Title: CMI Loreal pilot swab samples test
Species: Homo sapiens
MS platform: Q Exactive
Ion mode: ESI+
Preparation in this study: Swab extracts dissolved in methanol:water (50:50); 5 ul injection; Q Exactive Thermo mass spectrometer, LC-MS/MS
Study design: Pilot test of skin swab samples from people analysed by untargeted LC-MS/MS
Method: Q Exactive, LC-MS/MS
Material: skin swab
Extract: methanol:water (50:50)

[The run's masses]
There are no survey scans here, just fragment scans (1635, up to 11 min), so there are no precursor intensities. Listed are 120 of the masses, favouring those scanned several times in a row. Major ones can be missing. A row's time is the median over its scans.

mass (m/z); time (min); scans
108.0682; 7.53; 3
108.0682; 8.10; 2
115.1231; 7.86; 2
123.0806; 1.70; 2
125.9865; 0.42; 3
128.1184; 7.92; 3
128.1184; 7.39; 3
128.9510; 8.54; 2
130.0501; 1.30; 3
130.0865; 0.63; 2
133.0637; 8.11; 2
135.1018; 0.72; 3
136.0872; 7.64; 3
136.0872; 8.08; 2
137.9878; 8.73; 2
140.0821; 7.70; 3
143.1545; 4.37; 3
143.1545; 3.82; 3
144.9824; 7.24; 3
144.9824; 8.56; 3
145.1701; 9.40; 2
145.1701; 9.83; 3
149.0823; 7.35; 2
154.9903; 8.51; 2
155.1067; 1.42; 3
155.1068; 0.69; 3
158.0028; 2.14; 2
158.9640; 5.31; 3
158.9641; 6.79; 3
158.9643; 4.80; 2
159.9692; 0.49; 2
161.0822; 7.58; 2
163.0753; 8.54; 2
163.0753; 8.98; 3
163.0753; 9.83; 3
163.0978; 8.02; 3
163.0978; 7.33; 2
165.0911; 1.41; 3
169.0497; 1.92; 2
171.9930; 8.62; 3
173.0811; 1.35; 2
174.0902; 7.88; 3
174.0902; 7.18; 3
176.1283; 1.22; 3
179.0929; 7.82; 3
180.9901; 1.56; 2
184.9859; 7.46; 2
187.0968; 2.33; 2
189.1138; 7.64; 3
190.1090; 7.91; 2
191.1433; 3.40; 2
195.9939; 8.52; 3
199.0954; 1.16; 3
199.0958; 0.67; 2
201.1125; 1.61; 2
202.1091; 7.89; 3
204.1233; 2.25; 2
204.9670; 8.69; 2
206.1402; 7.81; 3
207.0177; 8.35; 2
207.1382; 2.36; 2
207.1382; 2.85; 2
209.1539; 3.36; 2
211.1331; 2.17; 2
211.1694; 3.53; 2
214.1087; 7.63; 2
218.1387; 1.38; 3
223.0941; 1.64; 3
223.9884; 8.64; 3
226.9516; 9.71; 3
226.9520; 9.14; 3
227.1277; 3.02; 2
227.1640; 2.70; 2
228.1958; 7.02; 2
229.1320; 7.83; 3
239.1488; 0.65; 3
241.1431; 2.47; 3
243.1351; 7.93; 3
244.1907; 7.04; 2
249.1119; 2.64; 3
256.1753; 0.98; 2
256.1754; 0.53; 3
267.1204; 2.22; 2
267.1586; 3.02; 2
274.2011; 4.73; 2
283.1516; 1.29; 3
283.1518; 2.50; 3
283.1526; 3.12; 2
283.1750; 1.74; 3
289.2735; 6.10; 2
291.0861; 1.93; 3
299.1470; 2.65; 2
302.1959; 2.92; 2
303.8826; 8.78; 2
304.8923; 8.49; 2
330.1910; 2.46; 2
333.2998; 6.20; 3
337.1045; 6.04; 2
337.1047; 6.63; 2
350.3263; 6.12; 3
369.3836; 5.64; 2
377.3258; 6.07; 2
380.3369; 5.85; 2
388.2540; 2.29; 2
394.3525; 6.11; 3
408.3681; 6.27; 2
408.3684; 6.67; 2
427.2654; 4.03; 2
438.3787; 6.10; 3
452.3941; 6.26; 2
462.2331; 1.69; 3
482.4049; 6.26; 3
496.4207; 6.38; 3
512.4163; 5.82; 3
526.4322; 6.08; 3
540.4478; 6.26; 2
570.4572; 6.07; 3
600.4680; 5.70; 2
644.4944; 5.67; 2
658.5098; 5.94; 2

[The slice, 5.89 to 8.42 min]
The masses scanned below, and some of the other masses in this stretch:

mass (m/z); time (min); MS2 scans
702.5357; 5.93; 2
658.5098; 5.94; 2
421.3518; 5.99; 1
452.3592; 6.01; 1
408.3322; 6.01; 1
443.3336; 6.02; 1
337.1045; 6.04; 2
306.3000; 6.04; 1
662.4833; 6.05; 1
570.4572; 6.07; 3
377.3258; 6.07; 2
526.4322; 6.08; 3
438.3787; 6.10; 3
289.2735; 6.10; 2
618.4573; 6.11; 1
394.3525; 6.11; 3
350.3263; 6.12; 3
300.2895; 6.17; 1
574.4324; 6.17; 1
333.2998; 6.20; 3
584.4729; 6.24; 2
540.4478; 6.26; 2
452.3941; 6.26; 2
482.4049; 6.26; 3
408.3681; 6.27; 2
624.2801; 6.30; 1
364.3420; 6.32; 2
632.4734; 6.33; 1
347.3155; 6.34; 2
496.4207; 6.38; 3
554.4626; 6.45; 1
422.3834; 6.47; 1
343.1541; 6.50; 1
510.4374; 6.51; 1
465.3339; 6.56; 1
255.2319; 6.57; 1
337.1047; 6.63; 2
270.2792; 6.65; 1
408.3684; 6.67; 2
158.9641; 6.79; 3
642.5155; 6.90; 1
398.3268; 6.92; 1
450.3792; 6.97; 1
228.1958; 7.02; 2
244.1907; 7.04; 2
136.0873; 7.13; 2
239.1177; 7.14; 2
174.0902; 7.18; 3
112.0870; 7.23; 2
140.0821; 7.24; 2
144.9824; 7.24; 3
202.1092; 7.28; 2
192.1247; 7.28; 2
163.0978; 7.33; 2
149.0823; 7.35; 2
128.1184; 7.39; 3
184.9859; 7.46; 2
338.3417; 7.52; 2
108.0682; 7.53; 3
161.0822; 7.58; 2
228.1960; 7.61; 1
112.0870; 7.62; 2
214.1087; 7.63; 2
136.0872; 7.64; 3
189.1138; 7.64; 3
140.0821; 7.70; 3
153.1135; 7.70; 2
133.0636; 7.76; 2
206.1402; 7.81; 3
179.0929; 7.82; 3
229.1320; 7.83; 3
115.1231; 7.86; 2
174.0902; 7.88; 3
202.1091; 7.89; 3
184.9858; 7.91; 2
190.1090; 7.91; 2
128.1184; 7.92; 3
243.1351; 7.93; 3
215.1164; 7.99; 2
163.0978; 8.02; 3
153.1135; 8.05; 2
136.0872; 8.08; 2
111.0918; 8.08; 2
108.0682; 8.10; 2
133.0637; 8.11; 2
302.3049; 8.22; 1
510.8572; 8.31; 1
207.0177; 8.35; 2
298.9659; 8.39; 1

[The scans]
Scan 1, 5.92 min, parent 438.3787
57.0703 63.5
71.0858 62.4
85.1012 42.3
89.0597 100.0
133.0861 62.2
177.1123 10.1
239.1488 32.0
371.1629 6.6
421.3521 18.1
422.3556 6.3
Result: Likely formula C23H48O6 ([M+NH4]+, ion C23H52NO6+). Estimated probability 0.98. Likely class: Organooxygen compounds.
Assigned peaks:
- 421.3521 C23H49O6+ loss of NH3
- 239.1488 C10H23O6+
- 85.1012 C6H13+
- 71.0858 C5H11+
- 57.0703 C4H9+

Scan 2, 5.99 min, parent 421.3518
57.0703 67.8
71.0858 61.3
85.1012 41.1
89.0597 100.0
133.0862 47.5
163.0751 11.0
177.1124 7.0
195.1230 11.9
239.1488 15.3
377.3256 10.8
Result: Likely formula C23H48O6 ([M+H]+, ion C23H49O6+). Estimated probability 0.98. Likely class: Organooxygen compounds.
Assigned peaks:
- 377.3256 C21H45O5+ loss of C2H4O
- 239.1488 C10H23O6+
- 195.1230 C8H19O5+
- 85.1012 C6H13+
- 71.0858 C5H11+
- 57.0703 C4H9+
Chance of each structure for C23H48O6 [M+H]+:
- 48% 2-[2-[2-[2-(2-tridecoxyethoxy)ethoxy]ethoxy]ethoxy]ethanol, CCCCCCCCCCCCCOCCOCCOCCOCCOCCO
- 52% none of these

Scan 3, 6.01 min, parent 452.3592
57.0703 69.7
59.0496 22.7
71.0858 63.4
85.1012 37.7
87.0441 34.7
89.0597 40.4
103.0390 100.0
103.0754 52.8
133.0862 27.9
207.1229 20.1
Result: Likely formula C23H46O7 ([M+NH4]+, ion C23H50NO7+). Estimated probability 0.98. Likely class: Carboxylic acids and derivatives.
Assigned peaks:
- 207.1229 C9H19O5+
- 133.0862 C6H13O3+
- 103.0754 C5H11O2+
- 103.0390 C4H7O3+
- 89.0597 C4H9O2+
- 87.0441 C4H7O2+
- 85.1012 C6H13+
- 71.0858 C5H11+
- 59.0496 C3H7O+
- 57.0703 C4H9+

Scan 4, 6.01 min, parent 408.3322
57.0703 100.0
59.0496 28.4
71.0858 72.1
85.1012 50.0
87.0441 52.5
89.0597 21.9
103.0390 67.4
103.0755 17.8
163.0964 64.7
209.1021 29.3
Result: Likely formula C21H42O6 ([M+NH4]+, ion C21H46NO6+). Estimated probability 0.99. Likely class: Carboxylic acids and derivatives.
Assigned peaks:
- 209.1021 C8H17O6+
- 163.0964 C7H15O4+
- 103.0755 C5H11O2+
- 103.0390 C4H7O3+
- 87.0441 C4H7O2+
- 85.1012 C6H13+
- 71.0858 C5H11+
- 59.0496 C3H7O+
- 57.0703 C4H9+

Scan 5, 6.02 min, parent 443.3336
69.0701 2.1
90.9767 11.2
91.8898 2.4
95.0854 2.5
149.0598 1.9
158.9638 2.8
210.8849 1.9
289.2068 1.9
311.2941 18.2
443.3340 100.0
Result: Elutes with scan 1, and the two masses fit one molecule, C23H48O6, as [M+NH4]+ there and [M+Na]+ here. The ion is then C23H48NaO6+.
Assigned peaks:
- 443.3340 C23H48NaO6+ precursor
- 311.2941 C20H39O2+
- 95.0854 C7H11+
- 69.0701 C5H9+

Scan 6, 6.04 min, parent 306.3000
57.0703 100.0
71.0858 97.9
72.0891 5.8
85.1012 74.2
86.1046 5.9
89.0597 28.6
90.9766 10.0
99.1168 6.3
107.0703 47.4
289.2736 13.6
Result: Likely formula C17H36O3 ([M+NH4]+, ion C17H40NO3+). Estimated probability 0.97. Likely class: Organooxygen compounds.
Assigned peaks:
- 289.2736 C17H37O3+ loss of NH3
- 107.0703 C4H11O3+
- 99.1168 C7H15+
- 85.1012 C6H13+
- 71.0858 C5H11+
- 57.0703 C4H9+
Chance of each structure for C17H36O3 [M+NH4]+:
- 16% 2-(2-tridecoxyethoxy)ethanol, CCCCCCCCCCCCCOCCOCCO
- 84% none of these

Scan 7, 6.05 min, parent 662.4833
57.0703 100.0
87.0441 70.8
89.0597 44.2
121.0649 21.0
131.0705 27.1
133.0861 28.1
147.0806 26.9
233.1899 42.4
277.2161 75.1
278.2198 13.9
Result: Likely formula C35H64O10 ([M+NH4]+, ion C35H68NO10+). Estimated probability 0.92.
Assigned peaks:
- 277.2161 C18H29O2+
- 233.1899 C16H25O+
- 147.0806 C10H11O+
- 131.0705 C6H11O3+
- 121.0649 C8H9O+
- 87.0441 C4H7O2+
- 57.0703 C4H9+

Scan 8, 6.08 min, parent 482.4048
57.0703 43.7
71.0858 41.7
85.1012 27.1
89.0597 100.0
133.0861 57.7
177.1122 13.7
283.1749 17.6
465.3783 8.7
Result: Likely formula C25H52O7 ([M+NH4]+, ion C25H56NO7+). Estimated probability 1.00. Likely class: Organooxygen compounds.
Assigned peaks:
- 465.3783 C25H53O7+ loss of NH3
- 283.1749 C12H27O7+
- 85.1012 C6H13+
- 71.0858 C5H11+
- 57.0703 C4H9+

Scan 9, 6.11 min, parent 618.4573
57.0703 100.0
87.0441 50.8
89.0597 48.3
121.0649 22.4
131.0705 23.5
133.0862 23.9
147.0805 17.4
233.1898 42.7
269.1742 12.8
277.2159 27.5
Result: Likely formula C33H60O9 ([M+NH4]+, ion C33H64NO9+). Estimated probability 0.91.
Assigned peaks:
- 277.2159 C18H29O2+
- 269.1742 C15H25O4+
- 233.1898 C16H25O+
- 147.0805 C10H11O+
- 131.0705 C6H11O3+
- 121.0649 C8H9O+
- 87.0441 C4H7O2+
- 57.0703 C4H9+

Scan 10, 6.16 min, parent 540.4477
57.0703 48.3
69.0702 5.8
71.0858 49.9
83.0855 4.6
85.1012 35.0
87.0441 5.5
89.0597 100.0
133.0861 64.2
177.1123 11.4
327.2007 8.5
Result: Likely formula C28H58O8 ([M+NH4]+, ion C28H62NO8+). Estimated probability 0.99. Likely class: Organooxygen compounds.
Assigned peaks:
- 327.2007 C14H31O8+
- 87.0441 C4H7O2+
- 85.1012 C6H13+
- 83.0855 C6H11+
- 71.0858 C5H11+
- 69.0702 C5H9+
- 57.0703 C4H9+
Chance of each structure for C28H58O8 [M+NH4]+:
- 48% CCCCCCCCCCCCCCOCCOCCOCCOCCOCCOCCOCCO
- 52% none of these

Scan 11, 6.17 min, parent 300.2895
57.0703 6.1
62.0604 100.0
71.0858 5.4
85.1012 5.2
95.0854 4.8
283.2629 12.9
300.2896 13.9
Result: C18H37NO2, seen as [M+H]+. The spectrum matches Palmitoylethanolamide, CCCCCCCCCCCCCCCC(=O)NCCO (MSI level 2). Shorthand NAE 16:0. Branching and double-bond position are not determined by this spectrum. (Organic acids and derivatives > Carboximidic acids and derivatives).
Assigned peaks:
- 300.2896 C18H38NO2+ precursor
- 283.2629 C18H35O2+ loss of NH3
- 95.0854 C7H11+
- 85.1012 C6H13+
- 71.0858 C5H11+
- 62.0604 C2H8NO+
- 57.0703 C4H9+

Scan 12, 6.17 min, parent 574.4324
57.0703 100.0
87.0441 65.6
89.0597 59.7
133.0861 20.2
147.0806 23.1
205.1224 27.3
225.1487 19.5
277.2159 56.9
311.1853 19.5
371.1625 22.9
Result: Likely formula C31H56O8 ([M+NH4]+, ion C31H60NO8+). Estimated probability 0.93.
Assigned peaks:
- 311.1853 C17H27O5+
- 277.2159 C18H29O2+
- 225.1487 C13H21O3+
- 205.1224 C13H17O2+
- 147.0806 C10H11O+
- 87.0441 C4H7O2+
- 57.0703 C4H9+

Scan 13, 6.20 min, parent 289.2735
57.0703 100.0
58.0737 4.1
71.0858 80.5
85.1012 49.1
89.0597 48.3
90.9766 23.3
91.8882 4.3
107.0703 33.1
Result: Elutes with scan 6, and together they fit one molecule, C17H36O3, as [M+NH4]+ there and [M+H]+ here. That would make the ion C17H37O3+.
Assigned peaks:
- 107.0703 C4H11O3+
- 85.1012 C6H13+
- 71.0858 C5H11+
- 57.0703 C4H9+
Chance of each structure for C17H36O3 [M+H]+:
- 27% 2-(2-tridecoxyethoxy)ethanol, CCCCCCCCCCCCCOCCOCCO
- 73% none of these

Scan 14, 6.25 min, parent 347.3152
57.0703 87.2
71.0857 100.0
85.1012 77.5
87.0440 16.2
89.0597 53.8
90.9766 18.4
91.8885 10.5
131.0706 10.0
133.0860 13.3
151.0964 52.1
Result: [M+H]+ of C20H42O4; a weak lead is 2-[2-(2-tetradecoxyethoxy)ethoxy]ethanol, CCCCCCCCCCCCCCOCCOCCOCCO or something close to it. Estimated probability 0.68. Likely class: Organooxygen compounds.
Assigned peaks:
- 151.0964 C6H15O4+
- 131.0706 C6H11O3+
- 87.0440 C4H7O2+
- 85.1012 C6H13+
- 71.0857 C5H11+
- 57.0703 C4H9+

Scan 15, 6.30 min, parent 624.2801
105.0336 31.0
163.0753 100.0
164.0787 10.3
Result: Likely formula C34H38O10 ([M+NH4]+, ion C34H42NO10+). Estimated probability 0.97. Likely class: Benzene and substituted derivatives.
Assigned peaks:
- 163.0753 C10H11O2+
- 105.0336 C7H5O+

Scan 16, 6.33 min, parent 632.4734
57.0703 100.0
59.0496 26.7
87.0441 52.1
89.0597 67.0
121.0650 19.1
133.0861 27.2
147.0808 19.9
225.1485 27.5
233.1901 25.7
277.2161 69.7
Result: Likely formula C34H62O9 ([M+NH4]+, ion C34H66NO9+). Estimated probability 0.94.
Assigned peaks:
- 277.2161 C18H29O2+
- 233.1901 C16H25O+
- 225.1485 C13H21O3+
- 147.0808 C10H11O+
- 121.0650 C8H9O+
- 87.0441 C4H7O2+
- 59.0496 C3H7O+
- 57.0703 C4H9+

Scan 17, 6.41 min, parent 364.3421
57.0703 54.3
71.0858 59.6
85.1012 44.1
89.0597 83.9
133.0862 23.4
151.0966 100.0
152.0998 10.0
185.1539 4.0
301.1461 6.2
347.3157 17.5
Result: Elutes with scan 14, and together they fit one molecule, C20H42O4, as [M+H]+ there and [M+NH4]+ here. That would make the ion C20H46NO4+.
Assigned peaks:
- 347.3157 C20H43O4+ loss of NH3
- 185.1539 C11H21O2+
- 151.0966 C6H15O4+
- 85.1012 C6H13+
- 71.0858 C5H11+
- 57.0703 C4H9+
Chance of each structure for C20H42O4 [M+NH4]+:
- 44% 2-[2-(2-tetradecoxyethoxy)ethoxy]ethanol, CCCCCCCCCCCCCCOCCOCCOCCO
- 56% none of these

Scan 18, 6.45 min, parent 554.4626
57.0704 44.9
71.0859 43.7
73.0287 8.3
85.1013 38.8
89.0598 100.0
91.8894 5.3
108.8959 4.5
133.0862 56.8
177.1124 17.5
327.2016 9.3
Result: Likely formula C29H60O8 ([M+NH4]+, ion C29H64NO8+). Estimated probability 0.98. Likely class: Organooxygen compounds.
Assigned peaks:
- 327.2016 C14H31O8+
- 85.1013 C6H13+
- 73.0287 C3H5O2+
- 71.0859 C5H11+
- 57.0704 C4H9+
Chance of each structure for C29H60O8 [M+NH4]+:
- 56% CCCCCCCCCCCCCCCOCCOCCOCCOCCOCCOCCOCCO
- 44% none of these

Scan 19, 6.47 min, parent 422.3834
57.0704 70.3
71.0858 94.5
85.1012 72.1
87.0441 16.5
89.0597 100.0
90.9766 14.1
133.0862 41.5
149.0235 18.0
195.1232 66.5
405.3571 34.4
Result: Likely formula C23H48O5 ([M+NH4]+, ion C23H52NO5+). Estimated probability 0.94.
Assigned peaks:
- 405.3571 C23H49O5+ loss of NH3
- 195.1232 C8H19O5+
- 87.0441 C4H7O2+
- 85.1012 C6H13+
- 71.0858 C5H11+
- 57.0704 C4H9+

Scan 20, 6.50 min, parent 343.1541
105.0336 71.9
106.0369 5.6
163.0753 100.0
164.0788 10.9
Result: Ion formula C20H23O5+; adduct and structure open. Estimated probability 1.00. Likely class: Benzene and substituted derivatives.
Assigned peaks:
- 163.0753 C10H11O2+
- 105.0336 C7H5O+

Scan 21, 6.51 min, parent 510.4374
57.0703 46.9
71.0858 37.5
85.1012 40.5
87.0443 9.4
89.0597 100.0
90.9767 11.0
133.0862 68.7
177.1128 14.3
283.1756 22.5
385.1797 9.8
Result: Likely formula C27H56O7 ([M+NH4]+, ion C27H60NO7+). Estimated probability 0.97. Likely class: Organooxygen compounds.
Assigned peaks:
- 283.1756 C12H27O7+
- 87.0443 C4H7O2+
- 85.1012 C6H13+
- 71.0858 C5H11+
- 57.0703 C4H9+
Chance of each structure for C27H56O7 [M+NH4]+:
- 53% CCCCCCCCCCCCCCCOCCOCCOCCOCCOCCOCCO
- 47% none of these

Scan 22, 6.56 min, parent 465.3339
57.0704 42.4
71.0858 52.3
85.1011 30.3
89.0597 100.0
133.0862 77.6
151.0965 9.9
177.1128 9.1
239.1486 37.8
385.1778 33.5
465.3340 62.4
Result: Ion formula C29H46NaO3+; adduct and structure open. Another ion of the same compound would help confirm this. Estimated probability 0.92.
Assigned peaks:
- 465.3340 C29H46NaO3+ precursor
- 85.1011 C6H13+
- 71.0858 C5H11+
- 57.0704 C4H9+

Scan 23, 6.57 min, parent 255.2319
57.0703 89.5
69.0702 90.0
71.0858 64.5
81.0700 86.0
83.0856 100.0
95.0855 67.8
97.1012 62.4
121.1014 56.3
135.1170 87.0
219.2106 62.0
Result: Ion formula C16H31O2+; adduct and structure open. Estimated probability 1.00. Likely class: Fatty Acyls.
Assigned peaks:
- 219.2106 C16H27+ loss of 2 H2O
- 135.1170 C10H15+
- 121.1014 C9H13+
- 97.1012 C7H13+
- 95.0855 C7H11+
- 83.0856 C6H11+
- 81.0700 C6H9+
- 71.0858 C5H11+
- 69.0702 C5H9+
- 57.0703 C4H9+

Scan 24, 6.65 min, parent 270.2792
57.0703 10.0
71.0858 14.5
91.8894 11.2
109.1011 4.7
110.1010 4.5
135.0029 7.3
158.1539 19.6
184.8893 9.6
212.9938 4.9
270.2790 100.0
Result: Likely formula C17H35NO ([M+H]+, ion C17H36NO+). Estimated probability 0.93.
Assigned peaks:
- 270.2790 C17H36NO+ precursor
- 158.1539 C9H20NO+
- 109.1011 C8H13+
- 71.0858 C5H11+
- 57.0703 C4H9+
Chance of each structure for C17H35NO [M+H]+:
- 14% N-octylnonanamide, CCCCCCCCNC(=O)CCCCCCCC
- 12% N,N-bis(2-ethylhexyl)formamide, CCCCC(CC)CN(C=O)CC(CC)CCCC
- 4% N,N-dioctylformamide, CCCCCCCCN(C=O)CCCCCCCC
- 4% 7-methyl-N-octyloctanamide, CCCCCCCCNC(=O)CCCCCC(C)C
- 66% none of these

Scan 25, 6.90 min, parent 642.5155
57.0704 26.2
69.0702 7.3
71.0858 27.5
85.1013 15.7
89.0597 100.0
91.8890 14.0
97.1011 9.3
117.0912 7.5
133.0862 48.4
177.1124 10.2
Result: Likely formula C33H68O10 ([M+NH4]+, ion C33H72NO10+). Estimated probability 0.93. Likely class: Organooxygen compounds.
Assigned peaks:
- 177.1124 C8H17O4+
- 133.0862 C6H13O3+
- 117.0912 C6H13O2+
- 97.1011 C7H13+
- 89.0597 C4H9O2+
- 85.1013 C6H13+
- 71.0858 C5H11+
- 69.0702 C5H9+
- 57.0704 C4H9+

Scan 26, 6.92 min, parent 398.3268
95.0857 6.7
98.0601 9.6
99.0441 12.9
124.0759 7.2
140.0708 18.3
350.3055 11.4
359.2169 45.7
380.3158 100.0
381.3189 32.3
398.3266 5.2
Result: Ion formula C23H44NO4+; adduct and structure open. Estimated probability 0.99.
Assigned peaks:
- 398.3266 C23H44NO4+ precursor
- 380.3158 C23H42NO3+ loss of H2O
- 350.3055 C22H40NO2+ loss of CH4O2
- 140.0708 C7H10NO2+
- 124.0759 C7H10NO+
- 99.0441 C5H7O2+
- 98.0601 C5H8NO+
- 95.0857 C7H11+

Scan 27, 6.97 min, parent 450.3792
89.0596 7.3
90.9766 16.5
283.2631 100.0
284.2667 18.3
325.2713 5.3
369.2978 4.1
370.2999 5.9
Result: Ion formula C24H52NO6+; adduct and structure open. Much of the strong signal is not assigned to this ion.

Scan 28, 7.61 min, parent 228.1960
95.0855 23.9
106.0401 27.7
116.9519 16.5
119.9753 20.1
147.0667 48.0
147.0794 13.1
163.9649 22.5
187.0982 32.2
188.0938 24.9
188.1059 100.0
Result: Ion formula probably C13H26NO2+. Much of the strong signal is not assigned to this ion.

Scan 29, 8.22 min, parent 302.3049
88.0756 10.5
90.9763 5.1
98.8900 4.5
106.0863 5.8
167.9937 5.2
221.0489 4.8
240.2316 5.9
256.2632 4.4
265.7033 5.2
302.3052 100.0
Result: Ion formula C18H40NO2+; adduct and structure open.

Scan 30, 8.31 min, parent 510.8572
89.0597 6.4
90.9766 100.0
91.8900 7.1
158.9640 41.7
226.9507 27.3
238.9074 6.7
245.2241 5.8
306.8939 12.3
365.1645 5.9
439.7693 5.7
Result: Reads as inorganic or metal-containing ion. Estimated probability 0.80.

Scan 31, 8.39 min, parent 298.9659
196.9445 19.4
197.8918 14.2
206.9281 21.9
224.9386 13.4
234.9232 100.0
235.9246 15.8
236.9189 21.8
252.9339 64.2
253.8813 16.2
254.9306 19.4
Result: Reads as inorganic or metal-containing ion. Estimated probability 0.80.

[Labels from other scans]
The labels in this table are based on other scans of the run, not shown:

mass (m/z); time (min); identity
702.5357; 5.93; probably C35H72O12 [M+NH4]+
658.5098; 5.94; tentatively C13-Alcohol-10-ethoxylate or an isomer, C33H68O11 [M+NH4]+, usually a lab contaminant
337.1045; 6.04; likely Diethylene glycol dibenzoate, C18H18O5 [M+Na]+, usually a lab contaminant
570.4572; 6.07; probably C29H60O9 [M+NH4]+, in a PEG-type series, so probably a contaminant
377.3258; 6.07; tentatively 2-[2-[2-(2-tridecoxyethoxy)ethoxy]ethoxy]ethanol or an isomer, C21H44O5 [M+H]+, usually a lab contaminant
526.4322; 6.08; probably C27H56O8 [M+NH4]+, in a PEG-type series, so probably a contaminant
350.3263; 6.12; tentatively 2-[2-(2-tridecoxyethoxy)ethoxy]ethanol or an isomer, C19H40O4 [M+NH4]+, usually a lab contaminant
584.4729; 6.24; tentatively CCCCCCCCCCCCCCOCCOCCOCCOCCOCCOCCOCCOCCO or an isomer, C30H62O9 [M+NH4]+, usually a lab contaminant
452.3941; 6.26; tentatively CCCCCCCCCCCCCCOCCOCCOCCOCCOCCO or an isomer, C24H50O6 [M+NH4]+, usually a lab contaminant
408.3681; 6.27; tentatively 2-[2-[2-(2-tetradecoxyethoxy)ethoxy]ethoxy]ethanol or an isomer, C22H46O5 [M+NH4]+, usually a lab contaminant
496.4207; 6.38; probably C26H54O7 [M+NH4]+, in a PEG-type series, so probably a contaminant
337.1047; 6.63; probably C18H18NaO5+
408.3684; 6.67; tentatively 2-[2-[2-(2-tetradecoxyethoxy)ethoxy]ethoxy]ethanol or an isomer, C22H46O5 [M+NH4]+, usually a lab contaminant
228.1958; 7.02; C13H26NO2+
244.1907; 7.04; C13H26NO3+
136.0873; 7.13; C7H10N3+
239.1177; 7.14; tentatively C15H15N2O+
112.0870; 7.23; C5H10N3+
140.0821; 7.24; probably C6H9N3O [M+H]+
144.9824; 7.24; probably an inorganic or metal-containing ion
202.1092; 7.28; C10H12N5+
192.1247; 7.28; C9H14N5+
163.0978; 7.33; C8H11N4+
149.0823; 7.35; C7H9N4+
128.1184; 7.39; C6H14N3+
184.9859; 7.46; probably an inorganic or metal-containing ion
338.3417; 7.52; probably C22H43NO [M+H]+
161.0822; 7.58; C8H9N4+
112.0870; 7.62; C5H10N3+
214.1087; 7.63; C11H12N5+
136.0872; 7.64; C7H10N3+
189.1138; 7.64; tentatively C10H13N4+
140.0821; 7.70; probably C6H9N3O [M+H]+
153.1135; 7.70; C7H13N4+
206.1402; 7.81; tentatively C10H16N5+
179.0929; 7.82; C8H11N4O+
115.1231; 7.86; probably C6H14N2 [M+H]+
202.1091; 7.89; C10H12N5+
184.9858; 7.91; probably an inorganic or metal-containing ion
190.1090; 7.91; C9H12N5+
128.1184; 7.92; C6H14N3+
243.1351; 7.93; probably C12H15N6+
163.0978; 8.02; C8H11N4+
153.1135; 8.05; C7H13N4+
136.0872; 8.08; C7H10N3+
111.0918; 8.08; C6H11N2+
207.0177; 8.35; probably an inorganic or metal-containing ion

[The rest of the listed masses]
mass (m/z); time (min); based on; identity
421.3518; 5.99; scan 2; probably C23H48O6 [M+H]+
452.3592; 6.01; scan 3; probably C23H46O7 [M+NH4]+
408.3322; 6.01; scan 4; probably C21H42O6 [M+NH4]+
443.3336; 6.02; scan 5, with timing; probably [M+Na]+ of the molecule that gives 421.3518 (C23H48O6)
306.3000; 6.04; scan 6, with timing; probably [M+NH4]+ of the molecule that gives 289.2735 (C17H36O3)
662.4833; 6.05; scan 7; probably C35H64O10 [M+NH4]+
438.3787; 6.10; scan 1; probably C23H48O6 [M+NH4]+, in a PEG-type series, so probably a contaminant
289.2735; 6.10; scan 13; probably C17H36O3 [M+H]+
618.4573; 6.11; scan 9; probably C33H60O9 [M+NH4]+
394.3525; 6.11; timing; probably [M+NH4]+ of the molecule that gives 377.3258 (C21H44O5), usually a lab contaminant
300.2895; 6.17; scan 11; putatively Palmitoylethanolamide or an isomer, C18H37NO2 [M+H]+
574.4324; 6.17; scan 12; probably C31H56O8 [M+NH4]+
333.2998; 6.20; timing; probably [M+H]+ of the molecule that gives 350.3263 (tentatively 2-[2-(2-tridecoxyethoxy)ethoxy]ethanol or an isomer), usually a lab contaminant
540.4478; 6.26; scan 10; probably C28H58O8 [M+NH4]+, in a PEG-type series, so probably a contaminant
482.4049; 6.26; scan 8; probably C25H52O7 [M+NH4]+, in a PEG-type series, so probably a contaminant
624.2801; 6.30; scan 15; probably C34H38O10 [M+NH4]+
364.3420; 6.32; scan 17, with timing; probably [M+NH4]+ of the molecule that gives 347.3155 (tentatively 2-[2-(2-tetradecoxyethoxy)ethoxy]ethanol or an isomer), usually a lab contaminant
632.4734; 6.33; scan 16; probably C34H62O9 [M+NH4]+
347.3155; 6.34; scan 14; tentatively 2-[2-(2-tetradecoxyethoxy)ethoxy]ethanol or an isomer, C20H42O4 [M+H]+, usually a lab contaminant
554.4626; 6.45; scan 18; probably C29H60O8 [M+NH4]+, in a PEG-type series, so probably a contaminant
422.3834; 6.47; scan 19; probably C23H48O5 [M+NH4]+, in a PEG-type series, so probably a contaminant
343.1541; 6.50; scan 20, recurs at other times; C20H23O5+ (perhaps background, or a peak's tail)
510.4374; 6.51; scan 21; probably C27H56O7 [M+NH4]+, in a PEG-type series, so probably a contaminant
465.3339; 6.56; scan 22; probably C29H46NaO3+
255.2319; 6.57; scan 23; C16H31O2+
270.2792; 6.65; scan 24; probably C17H35NO [M+H]+
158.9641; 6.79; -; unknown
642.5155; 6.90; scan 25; probably C33H68O10 [M+NH4]+
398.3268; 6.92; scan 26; C23H44NO4+
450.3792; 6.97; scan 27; probably C24H52NO6+ (the spectrum may be mixed)
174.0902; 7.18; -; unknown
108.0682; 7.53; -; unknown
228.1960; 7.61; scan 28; tentatively C13H26NO2+ (the spectrum may be mixed)
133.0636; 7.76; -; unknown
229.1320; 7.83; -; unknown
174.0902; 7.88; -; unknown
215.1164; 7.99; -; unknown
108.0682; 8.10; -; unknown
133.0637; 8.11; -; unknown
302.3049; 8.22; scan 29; probably C18H40NO2+
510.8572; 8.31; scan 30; probably an inorganic or metal-containing ion
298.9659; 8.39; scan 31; probably an inorganic or metal-containing ion

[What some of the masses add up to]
- At 5.99 min, 2 masses probably come from one molecule, C23H48O6: 421.3518 [M+H]+ and 443.3336 [M+Na]+.
- At 6.07 min, 2 masses probably come from one molecule, tentatively 2-[2-[2-(2-tridecoxyethoxy)ethoxy]ethoxy]ethanol or an isomer (C21H44O5), usually a lab contaminant: 377.3258 [M+H]+ and 394.3525 [M+NH4]+.
- At 6.10 min, 2 masses probably come from one molecule, C17H36O3: 289.2735 [M+H]+ and 306.3000 [M+NH4]+.
- At 6.12 min, 2 masses probably come from one molecule, tentatively 2-[2-(2-tridecoxyethoxy)ethoxy]ethanol or an isomer (C19H40O4), usually a lab contaminant: 350.3263 [M+NH4]+ and 333.2998 [M+H]+.
- At 6.34 min, 2 masses probably come from one molecule, tentatively 2-[2-(2-tetradecoxyethoxy)ethoxy]ethanol or an isomer (C20H42O4), usually a lab contaminant: 347.3155 [M+H]+ and 364.3420 [M+NH4]+.